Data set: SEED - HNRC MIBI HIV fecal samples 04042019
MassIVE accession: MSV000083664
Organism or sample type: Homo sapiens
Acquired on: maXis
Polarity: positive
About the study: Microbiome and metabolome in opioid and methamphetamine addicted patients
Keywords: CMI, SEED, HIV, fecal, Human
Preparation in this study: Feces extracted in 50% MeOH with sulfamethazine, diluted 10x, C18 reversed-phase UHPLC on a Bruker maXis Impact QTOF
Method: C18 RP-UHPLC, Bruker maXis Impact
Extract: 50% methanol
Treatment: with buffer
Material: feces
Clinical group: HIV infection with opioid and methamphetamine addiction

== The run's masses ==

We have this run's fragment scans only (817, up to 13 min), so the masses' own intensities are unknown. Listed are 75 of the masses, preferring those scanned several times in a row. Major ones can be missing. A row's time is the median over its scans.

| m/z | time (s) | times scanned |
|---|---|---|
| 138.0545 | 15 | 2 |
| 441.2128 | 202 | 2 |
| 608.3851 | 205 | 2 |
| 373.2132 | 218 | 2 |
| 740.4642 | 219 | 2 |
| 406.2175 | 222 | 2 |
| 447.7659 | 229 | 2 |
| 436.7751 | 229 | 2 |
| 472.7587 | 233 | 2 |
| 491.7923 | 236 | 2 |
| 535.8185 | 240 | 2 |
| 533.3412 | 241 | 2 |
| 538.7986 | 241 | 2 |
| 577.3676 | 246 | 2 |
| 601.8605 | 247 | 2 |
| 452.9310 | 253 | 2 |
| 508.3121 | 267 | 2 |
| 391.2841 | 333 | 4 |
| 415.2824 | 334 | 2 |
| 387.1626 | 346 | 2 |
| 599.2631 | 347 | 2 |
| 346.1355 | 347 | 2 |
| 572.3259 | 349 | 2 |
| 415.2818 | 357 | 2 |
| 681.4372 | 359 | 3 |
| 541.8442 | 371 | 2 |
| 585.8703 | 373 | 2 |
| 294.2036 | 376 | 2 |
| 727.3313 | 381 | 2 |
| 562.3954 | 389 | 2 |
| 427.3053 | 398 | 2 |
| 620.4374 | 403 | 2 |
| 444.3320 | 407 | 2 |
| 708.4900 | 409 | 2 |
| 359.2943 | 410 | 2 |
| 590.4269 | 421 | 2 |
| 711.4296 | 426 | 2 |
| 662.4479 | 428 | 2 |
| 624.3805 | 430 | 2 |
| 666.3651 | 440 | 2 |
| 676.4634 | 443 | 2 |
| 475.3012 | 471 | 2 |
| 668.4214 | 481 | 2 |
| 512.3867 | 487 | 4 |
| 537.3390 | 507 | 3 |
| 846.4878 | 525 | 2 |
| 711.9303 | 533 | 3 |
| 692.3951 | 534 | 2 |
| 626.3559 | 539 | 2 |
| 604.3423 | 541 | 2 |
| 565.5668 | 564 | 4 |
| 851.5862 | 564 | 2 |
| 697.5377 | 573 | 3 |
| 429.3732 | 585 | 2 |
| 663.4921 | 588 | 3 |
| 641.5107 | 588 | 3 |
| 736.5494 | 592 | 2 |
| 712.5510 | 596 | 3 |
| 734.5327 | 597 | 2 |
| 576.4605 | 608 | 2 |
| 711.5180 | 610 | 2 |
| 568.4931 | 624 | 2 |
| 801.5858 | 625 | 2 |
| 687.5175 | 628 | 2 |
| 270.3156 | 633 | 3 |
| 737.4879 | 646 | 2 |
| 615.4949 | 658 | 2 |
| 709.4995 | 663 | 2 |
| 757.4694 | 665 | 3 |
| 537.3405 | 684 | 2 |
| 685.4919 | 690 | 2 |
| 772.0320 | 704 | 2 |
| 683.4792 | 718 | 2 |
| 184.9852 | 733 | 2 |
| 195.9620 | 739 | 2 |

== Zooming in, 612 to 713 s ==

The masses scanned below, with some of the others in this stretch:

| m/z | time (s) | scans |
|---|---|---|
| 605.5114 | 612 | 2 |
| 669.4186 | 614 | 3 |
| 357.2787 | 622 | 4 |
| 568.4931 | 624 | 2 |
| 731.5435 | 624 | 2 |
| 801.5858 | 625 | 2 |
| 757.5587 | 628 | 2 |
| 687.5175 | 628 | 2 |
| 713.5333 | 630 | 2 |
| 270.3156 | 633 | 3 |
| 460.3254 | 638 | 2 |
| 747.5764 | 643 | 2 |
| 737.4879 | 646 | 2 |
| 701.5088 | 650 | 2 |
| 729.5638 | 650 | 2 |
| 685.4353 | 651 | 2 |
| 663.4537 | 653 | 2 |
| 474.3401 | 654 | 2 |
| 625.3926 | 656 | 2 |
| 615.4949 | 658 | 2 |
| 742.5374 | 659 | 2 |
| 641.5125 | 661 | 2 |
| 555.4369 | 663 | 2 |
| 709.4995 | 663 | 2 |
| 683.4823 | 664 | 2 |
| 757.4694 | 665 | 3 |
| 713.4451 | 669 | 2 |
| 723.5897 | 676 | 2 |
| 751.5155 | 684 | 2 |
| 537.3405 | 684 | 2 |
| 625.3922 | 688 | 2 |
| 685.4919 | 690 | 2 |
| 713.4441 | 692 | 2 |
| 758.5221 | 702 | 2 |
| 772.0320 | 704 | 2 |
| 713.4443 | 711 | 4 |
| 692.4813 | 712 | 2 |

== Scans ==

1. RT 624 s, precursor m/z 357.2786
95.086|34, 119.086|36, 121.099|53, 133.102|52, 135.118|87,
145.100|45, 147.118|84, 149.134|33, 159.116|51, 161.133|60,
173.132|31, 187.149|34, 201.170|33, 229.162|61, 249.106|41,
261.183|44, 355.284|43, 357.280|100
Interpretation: The ion is C24H37O2+.

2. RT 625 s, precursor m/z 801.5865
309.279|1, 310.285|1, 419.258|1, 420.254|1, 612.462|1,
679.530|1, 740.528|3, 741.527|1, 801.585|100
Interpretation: Ion formula probably C46H82NaO9+. This ion alone may not settle the call. (p = 0.69).
Peak formulas, by exact mass:
  m/z 309.279 C20H37O2+
  m/z 419.258 C28H35O3+
  m/z 679.530 C44H71O5+
  m/z 741.527 C43H74NaO8+ (C3H8O lost)
  m/z 801.585 precursor

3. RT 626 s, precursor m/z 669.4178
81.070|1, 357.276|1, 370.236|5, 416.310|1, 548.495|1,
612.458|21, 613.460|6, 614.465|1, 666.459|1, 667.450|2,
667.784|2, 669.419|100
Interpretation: The ion is C34H62NaO11+. This ion alone may not settle the call.

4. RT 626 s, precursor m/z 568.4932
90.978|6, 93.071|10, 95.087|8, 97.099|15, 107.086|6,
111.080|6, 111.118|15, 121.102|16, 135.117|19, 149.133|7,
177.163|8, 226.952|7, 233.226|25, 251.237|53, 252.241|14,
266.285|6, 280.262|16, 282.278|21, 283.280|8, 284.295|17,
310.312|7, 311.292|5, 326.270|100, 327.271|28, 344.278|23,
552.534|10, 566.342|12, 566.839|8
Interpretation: Ion formula probably C34H66NO5+. This ion alone may not settle the call.

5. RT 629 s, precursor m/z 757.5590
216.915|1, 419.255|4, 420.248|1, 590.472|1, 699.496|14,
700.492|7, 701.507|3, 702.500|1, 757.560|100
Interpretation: Ion formula probably C44H78NaO8+. This ion alone may not settle the call.

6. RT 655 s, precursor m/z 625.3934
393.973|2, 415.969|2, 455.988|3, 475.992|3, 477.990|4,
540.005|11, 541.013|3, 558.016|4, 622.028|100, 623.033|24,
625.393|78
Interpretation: Ion formula probably C32H58NaO10+. This ion alone may not settle the call. Much of the strong signal is not assigned to this ion.

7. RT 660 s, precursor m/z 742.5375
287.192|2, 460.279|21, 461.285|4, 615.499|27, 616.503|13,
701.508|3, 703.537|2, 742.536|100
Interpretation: Ion formula probably C39H78NNaO8P+. A better scan would help confirm this. (p = 0.66).
Peak formulas, by exact mass:
  m/z 460.279 C21H44NNaO6P+
  m/z 742.536 precursor

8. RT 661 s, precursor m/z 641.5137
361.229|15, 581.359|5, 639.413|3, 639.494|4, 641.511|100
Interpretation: Ion formula probably C41H69O5+. A better scan would help confirm this.

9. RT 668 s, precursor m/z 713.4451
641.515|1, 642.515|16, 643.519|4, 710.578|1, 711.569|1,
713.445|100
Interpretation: Ion formula probably C36H66NaO12+. This ion alone may not settle the call.

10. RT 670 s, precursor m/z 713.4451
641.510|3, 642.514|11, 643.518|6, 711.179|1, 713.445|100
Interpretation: The ion is C36H66NaO12+. This ion alone may not settle the call.

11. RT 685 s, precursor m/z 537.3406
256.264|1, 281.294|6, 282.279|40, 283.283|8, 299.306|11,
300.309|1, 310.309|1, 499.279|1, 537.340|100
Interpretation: Ion formula probably C28H50NaO8+. This ion alone may not settle the call.

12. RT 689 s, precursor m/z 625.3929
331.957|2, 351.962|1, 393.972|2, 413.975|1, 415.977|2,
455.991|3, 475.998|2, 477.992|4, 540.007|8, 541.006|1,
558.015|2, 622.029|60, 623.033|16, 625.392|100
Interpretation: Ion formula probably C32H58NaO10+. This ion alone may not settle the call.

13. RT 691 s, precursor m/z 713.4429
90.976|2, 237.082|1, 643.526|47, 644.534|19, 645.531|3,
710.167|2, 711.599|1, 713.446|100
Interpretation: Ion formula probably C36H66NaO12+. This ion alone may not settle the call.

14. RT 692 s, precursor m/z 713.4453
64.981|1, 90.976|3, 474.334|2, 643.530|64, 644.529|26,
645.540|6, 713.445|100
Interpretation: Ion formula probably C36H66NaO12+. This ion alone may not settle the call.

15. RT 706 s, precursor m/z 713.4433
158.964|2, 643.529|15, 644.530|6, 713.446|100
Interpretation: Ion formula probably C36H66NaO12+. This ion alone may not settle the call.

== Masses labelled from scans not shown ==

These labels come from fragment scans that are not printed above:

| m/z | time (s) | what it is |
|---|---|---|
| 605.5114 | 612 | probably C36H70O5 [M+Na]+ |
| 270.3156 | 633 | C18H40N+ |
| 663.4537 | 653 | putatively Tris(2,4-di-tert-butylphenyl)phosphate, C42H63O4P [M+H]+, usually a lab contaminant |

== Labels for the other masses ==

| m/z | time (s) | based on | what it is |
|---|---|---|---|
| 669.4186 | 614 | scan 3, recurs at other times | probably C34H62NaO11+ (perhaps background, or a peak's tail) |
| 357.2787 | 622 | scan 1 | probably C24H37O2+ |
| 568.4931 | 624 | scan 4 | tentatively C34H66NO5+ |
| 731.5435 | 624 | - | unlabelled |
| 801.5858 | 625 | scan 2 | tentatively C46H82NaO9+ |
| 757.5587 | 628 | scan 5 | tentatively C44H78NaO8+ |
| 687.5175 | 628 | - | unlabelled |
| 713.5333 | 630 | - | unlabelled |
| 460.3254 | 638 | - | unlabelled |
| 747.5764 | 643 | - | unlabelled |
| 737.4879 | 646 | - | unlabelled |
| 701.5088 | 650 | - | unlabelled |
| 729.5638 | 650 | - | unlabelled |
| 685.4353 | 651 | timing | probably [M+Na]+ of the molecule that gives 663.4537 (putatively Tris(2,4-di-tert-butylphenyl)phosphate), usually a lab contaminant |
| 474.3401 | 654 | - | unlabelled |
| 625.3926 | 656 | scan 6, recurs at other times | tentatively C32H58NaO10+ (the spectrum may be mixed) (perhaps background, or a peak's tail) |
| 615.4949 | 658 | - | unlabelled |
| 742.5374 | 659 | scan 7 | tentatively C39H78NNaO8P+ |
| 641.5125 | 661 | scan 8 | tentatively C41H69O5+ |
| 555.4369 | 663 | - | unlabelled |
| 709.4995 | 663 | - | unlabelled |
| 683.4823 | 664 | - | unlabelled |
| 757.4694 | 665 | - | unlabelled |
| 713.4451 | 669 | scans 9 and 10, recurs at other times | tentatively C36H66NaO12+ (perhaps background, or a peak's tail) |
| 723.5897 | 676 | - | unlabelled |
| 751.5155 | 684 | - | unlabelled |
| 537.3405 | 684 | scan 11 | tentatively C28H50NaO8+ |
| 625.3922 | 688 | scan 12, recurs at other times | tentatively C32H58NaO10+ (perhaps background, or a peak's tail) |
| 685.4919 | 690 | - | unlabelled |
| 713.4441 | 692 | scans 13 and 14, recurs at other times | tentatively C36H66NaO12+ (perhaps background, or a peak's tail) |
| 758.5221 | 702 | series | likely an ethoxylated polymer, in a series with steps of C2H4O |
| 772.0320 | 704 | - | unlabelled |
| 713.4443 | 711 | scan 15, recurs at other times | tentatively C36H66NaO12+ (perhaps background, or a peak's tail) |
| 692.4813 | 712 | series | likely an ethoxylated polymer, in a series with steps of C2H4O |

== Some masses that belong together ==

- At 653 s, 2 masses probably come from one molecule, putatively Tris(2,4-di-tert-butylphenyl)phosphate (C42H63O4P), usually a lab contaminant: 663.4537 [M+H]+ and 685.4353 [M+Na]+.